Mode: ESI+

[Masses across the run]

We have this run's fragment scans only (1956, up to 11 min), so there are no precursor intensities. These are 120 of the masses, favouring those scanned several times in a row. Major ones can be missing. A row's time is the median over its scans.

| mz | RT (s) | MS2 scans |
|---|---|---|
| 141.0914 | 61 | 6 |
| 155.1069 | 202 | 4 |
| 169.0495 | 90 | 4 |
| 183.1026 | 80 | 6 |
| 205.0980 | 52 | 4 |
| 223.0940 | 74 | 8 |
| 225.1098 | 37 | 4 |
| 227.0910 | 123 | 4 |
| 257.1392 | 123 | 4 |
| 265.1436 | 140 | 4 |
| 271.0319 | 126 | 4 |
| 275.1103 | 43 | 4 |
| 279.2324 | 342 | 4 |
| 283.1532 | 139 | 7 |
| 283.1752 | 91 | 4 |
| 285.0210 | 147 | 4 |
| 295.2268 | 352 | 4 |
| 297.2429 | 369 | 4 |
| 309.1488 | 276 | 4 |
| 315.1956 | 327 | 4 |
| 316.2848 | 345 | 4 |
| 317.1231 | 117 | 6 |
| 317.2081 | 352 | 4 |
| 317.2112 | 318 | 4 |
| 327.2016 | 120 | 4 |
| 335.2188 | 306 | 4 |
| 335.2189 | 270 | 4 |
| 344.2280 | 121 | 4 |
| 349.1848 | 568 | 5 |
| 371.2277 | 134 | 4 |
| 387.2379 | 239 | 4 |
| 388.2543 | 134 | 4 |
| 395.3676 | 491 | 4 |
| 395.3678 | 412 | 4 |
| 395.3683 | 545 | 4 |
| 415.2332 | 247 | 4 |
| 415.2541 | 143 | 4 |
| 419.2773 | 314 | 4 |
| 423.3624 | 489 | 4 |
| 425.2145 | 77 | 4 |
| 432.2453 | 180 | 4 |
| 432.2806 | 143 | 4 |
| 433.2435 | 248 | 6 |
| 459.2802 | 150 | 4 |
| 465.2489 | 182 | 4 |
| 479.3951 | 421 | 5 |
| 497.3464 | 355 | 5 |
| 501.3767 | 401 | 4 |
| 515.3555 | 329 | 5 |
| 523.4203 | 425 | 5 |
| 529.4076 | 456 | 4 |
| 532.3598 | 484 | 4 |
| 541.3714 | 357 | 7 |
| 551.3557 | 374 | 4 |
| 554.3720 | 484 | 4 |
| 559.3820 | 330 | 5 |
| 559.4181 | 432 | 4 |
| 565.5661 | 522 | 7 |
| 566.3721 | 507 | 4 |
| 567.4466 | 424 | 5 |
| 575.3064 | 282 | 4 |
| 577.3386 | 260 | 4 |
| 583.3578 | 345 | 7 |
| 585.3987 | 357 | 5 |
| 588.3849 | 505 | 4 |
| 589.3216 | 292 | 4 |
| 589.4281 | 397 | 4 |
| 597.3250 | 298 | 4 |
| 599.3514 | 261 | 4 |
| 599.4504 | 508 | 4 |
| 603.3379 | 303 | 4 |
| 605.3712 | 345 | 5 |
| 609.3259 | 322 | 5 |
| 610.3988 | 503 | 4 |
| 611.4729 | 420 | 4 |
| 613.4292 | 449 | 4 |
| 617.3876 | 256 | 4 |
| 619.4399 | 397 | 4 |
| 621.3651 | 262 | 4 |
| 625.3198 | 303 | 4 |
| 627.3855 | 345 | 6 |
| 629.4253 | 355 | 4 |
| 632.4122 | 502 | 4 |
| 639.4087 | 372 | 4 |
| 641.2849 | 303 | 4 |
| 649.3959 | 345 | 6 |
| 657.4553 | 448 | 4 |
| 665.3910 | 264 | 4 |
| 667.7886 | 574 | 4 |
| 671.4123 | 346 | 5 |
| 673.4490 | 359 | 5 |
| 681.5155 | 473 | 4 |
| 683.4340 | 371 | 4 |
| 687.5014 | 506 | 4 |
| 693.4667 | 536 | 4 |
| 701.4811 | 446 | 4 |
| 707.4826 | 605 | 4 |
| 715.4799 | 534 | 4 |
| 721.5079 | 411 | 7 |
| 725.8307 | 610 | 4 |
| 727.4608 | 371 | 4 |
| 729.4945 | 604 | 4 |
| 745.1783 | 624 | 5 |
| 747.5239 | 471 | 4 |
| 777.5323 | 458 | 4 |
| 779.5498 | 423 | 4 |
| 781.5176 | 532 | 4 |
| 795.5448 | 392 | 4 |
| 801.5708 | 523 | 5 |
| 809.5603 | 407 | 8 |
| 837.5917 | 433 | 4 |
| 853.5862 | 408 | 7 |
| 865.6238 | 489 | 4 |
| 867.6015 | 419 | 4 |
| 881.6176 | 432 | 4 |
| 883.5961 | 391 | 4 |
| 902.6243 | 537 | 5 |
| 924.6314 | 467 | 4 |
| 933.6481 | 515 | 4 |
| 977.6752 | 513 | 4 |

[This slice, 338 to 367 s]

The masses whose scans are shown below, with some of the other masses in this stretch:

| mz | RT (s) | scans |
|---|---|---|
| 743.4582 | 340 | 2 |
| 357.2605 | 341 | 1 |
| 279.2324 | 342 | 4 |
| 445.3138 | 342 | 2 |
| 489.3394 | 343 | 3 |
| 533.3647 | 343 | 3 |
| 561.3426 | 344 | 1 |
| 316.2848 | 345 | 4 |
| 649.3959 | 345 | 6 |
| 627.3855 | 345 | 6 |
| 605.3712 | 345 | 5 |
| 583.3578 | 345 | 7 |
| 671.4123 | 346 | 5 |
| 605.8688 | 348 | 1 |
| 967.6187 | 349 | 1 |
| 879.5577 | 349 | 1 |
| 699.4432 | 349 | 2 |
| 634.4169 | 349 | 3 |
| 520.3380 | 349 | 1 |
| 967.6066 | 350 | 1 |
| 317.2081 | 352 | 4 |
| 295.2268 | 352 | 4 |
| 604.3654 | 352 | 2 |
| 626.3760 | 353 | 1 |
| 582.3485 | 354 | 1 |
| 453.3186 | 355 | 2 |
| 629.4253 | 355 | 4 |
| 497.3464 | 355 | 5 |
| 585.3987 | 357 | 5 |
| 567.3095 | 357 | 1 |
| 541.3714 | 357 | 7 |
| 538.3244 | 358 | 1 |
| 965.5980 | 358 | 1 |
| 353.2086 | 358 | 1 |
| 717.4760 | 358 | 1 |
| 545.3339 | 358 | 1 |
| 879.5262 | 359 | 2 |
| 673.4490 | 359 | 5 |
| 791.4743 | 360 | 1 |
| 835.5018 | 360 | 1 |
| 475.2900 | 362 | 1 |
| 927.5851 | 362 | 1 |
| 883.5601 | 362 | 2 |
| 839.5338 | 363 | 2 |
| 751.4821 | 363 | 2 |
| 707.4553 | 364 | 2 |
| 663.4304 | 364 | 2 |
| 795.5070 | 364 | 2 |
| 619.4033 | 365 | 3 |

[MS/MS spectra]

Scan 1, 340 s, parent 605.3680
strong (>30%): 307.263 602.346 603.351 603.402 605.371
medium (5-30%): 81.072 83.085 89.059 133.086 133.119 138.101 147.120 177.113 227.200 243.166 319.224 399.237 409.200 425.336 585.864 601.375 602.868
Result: Best ion formula, uncertain: C34H53O9+. A better scan would help confirm this.

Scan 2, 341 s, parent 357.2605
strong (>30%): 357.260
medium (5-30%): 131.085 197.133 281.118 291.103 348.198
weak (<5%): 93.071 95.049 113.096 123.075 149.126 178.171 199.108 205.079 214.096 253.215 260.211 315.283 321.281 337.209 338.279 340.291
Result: The ion is C18H38NaO5+. This ion alone may not settle the call.

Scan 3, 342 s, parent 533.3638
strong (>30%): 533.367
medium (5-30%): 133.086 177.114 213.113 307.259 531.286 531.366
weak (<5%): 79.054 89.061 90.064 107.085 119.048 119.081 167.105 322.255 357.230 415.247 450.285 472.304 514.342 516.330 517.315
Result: By mass alone: 133.086 C6H13O3+, 119.081 C4H11N2O2+, 107.085 C8H11+, 79.054 C6H7+. Formula: undetermined. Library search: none.

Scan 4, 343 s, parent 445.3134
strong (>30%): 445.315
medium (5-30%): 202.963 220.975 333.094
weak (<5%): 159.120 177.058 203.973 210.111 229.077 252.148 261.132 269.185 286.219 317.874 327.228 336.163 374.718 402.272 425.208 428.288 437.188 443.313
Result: The ion is C22H46NaO7+. This ion alone may not settle the call.

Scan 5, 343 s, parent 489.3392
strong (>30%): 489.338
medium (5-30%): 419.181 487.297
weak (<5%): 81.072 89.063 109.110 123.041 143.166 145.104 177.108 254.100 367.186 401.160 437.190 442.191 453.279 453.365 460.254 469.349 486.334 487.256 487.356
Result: The ion is C24H50NaO8+. This ion alone may not settle the call.

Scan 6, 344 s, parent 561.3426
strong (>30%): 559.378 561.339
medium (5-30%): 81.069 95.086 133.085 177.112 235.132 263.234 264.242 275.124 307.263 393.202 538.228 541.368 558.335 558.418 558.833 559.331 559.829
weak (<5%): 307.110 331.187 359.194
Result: Best ion formula, uncertain: C32H49O8+. A better scan would help confirm this.

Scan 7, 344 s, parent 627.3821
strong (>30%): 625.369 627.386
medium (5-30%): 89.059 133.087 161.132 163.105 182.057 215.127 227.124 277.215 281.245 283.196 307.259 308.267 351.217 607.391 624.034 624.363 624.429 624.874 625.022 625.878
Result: By mass alone: 161.132 C12H17+, 89.059 C4H9O2+. Formula: undetermined. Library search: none.

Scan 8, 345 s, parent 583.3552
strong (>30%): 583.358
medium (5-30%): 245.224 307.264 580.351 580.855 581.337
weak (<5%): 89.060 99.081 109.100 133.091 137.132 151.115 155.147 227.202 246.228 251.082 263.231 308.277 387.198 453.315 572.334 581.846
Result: By mass alone: 137.132 C10H17+, 99.081 C6H11O+, 89.060 C4H9O2+. Formula: undetermined. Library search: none.

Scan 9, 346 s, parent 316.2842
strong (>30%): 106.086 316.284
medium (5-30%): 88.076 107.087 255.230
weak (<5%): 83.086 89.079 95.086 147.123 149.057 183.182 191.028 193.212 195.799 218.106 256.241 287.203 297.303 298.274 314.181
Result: Likely formula C18H37NO3 ([M+H]+, ion C18H38NO3+). A better scan would help confirm this. Estimated probability 0.78.
Peak formulas, by exact mass:
316.284 C18H38NO3+ precursor
298.274 C18H36NO2+ loss of H2O
255.230 C16H31O2+ loss of C2H7NO
106.086 C4H12NO2+
95.086 C7H11+
88.076 C4H10NO+
Chance of each structure for C18H37NO3 [M+H]+:
N,N-bis(2-hydroxyethyl)tetradecanamide, CCCCCCCCCCCCCC(=O)N(CCO)CCO 0.13
other 0.87

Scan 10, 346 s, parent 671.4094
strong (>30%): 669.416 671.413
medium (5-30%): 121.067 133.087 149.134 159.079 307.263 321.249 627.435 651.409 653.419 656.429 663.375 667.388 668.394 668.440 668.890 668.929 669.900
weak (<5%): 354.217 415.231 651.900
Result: Best ion formula, uncertain: C37H60NaO9+. A better scan would help confirm this.

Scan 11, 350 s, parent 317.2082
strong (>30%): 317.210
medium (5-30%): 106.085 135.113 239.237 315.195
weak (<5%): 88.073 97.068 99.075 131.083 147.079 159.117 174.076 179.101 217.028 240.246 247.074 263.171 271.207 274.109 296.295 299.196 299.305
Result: Best ion formula, uncertain: C18H30NaO3+. A better scan would help confirm this.

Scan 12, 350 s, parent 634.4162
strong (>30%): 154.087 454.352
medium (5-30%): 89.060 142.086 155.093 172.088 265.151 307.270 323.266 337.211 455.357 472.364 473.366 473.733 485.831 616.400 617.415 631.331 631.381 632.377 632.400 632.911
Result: Neutral losses: C6H10O5 to 472.364, C6H12O6 to 454.352. By mass alone: 142.086 C7H12NO2+, 89.060 C4H9O2+. Formula: undetermined. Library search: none.

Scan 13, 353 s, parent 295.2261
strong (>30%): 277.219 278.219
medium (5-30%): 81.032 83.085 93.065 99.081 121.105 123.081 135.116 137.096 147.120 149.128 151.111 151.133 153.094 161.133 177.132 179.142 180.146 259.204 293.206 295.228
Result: The ion is C18H31O3+. A better scan would help confirm this.

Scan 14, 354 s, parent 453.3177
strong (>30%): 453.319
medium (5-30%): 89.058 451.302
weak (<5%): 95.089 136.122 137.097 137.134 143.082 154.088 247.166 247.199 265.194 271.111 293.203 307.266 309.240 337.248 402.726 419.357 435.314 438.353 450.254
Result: Best ion formula, uncertain: C24H46NaO6+.

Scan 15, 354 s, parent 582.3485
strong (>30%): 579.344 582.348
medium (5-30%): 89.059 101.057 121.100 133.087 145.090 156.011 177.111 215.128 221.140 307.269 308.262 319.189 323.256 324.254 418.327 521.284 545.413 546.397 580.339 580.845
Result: Best ion formula, uncertain: C27H52NO12+.

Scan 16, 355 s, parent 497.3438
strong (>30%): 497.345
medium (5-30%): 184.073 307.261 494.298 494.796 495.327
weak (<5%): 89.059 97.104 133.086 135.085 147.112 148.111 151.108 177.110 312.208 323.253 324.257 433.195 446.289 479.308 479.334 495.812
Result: Neutral losses: H2O to 479.334. By mass alone: 148.111 C10H14N+, 147.112 C6H15N2O2+, 133.086 C6H13O3+, 89.059 C4H9O2+. Formula: undetermined. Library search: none.

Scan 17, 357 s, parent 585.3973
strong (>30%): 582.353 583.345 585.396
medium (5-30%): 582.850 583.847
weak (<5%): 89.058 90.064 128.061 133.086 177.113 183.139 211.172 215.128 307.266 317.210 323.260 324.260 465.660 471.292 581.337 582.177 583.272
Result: Best ion formula, uncertain: C30H58NaO9+. The call may need more than this one scan.

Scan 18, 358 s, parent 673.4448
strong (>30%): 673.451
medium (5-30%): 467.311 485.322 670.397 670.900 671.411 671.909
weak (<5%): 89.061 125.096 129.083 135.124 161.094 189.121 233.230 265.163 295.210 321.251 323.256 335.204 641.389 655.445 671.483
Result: By mass alone: 125.096 C8H13O+. Formula: undetermined. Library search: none.

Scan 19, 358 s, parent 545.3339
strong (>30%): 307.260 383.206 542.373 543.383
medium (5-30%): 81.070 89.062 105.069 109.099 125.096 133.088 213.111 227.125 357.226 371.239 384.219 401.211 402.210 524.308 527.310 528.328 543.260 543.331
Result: The ion is C28H49O10+. A better scan would help confirm this. Much of the strong signal is not assigned to this ion.

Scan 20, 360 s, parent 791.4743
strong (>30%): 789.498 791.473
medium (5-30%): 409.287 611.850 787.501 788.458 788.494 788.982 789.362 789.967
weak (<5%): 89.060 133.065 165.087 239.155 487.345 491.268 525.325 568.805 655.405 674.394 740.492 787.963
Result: By mass alone: 89.060 C4H9O2+. Formula: undetermined. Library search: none.

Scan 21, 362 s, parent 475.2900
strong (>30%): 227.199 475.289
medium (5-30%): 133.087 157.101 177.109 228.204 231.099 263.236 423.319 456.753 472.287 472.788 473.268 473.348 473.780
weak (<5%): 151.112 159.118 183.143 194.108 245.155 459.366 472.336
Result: By mass alone: 157.101 C12H13+, 151.112 C10H15O+. Formula: undetermined. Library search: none.

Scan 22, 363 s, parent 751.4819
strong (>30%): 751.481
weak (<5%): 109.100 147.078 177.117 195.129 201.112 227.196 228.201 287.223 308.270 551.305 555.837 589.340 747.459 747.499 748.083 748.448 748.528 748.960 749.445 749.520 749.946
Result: Best ion formula, uncertain: C36H72NaO14+. A better scan would help confirm this.

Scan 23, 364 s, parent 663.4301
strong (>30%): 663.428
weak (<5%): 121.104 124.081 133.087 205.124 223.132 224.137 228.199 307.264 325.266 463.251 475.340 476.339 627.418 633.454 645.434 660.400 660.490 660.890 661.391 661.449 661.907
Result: Best ion formula, uncertain: C32H64NaO12+. This ion alone may not settle the call.

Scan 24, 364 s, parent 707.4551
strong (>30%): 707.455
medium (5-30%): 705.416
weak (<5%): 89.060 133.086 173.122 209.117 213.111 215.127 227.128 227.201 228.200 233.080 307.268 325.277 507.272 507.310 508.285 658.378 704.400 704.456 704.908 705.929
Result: Best ion formula, uncertain: C34H68NaO13+. A better scan would help confirm this.

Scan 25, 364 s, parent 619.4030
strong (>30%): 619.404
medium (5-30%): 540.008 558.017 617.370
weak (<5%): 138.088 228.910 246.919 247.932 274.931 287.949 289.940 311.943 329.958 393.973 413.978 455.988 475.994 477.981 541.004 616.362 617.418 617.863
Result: Best ion formula, uncertain: C30H60NaO11+. A better scan would help confirm this.

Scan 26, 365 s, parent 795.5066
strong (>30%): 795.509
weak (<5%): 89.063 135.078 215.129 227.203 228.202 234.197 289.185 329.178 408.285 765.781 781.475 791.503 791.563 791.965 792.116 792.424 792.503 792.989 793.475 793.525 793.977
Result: The ion is C38H76NaO15+. This ion alone may not settle the call.

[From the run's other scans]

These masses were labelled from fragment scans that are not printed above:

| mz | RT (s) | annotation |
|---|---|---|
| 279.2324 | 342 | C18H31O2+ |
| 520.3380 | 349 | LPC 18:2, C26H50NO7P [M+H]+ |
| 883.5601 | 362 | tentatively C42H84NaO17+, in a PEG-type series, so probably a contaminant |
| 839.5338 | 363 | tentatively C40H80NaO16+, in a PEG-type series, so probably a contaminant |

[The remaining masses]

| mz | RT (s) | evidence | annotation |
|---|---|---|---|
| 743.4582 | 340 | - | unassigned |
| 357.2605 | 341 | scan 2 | probably C18H38NaO5+ |
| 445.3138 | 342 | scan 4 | probably C22H46NaO7+ |
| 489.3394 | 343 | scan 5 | probably C24H50NaO8+ |
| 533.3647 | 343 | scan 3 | unassigned |
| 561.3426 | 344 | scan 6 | tentatively C32H49O8+ |
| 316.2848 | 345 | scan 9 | probably C18H37NO3 [M+H]+ |
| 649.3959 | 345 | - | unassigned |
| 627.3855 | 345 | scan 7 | unassigned |
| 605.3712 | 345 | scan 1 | tentatively C34H53O9+ |
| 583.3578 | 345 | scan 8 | unassigned |
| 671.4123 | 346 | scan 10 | tentatively C37H60NaO9+ |
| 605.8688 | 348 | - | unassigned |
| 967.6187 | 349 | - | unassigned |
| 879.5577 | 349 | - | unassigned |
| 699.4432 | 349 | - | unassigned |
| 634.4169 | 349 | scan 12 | unassigned |
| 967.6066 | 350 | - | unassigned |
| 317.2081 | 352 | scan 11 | tentatively C18H30NaO3+ |
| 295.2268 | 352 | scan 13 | probably C18H31O3+ |
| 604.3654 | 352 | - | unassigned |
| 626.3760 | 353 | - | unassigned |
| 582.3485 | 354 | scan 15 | tentatively C27H52NO12+ |
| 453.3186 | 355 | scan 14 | tentatively C24H46NaO6+, in a PEG-type series, so probably a contaminant |
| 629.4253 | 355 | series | probably an ethoxylated polymer, one of a series with steps of C2H4O |
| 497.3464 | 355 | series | probably an ethoxylated polymer, one of a series with steps of C2H4O |
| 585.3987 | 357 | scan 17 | tentatively C30H58NaO9+, in a PEG-type series, so probably a contaminant |
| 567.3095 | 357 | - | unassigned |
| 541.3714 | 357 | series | probably an ethoxylated polymer, one of a series with steps of C2H4O |
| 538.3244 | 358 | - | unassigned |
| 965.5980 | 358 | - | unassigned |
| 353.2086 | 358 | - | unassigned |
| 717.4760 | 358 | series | probably an ethoxylated polymer, one of a series with steps of C2H4O |
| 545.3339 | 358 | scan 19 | probably C28H49O10+ (the spectrum may be mixed) |
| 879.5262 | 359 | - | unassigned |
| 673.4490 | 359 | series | probably an ethoxylated polymer, one of a series with steps of C2H4O |
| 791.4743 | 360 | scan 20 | unassigned |
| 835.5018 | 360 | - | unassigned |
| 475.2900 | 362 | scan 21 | unassigned |
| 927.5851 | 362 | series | probably an ethoxylated polymer, one of a series with steps of C2H4O |
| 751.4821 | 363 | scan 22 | tentatively C36H72NaO14+, in a PEG-type series, so probably a contaminant |
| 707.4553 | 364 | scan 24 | tentatively C34H68NaO13+, in a PEG-type series, so probably a contaminant |
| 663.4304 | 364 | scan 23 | tentatively C32H64NaO12+, in a PEG-type series, so probably a contaminant |
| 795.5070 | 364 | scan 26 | probably C38H76NaO15+, in a PEG-type series, so probably a contaminant |
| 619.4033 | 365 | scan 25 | tentatively C30H60NaO11+, in a PEG-type series, so probably a contaminant |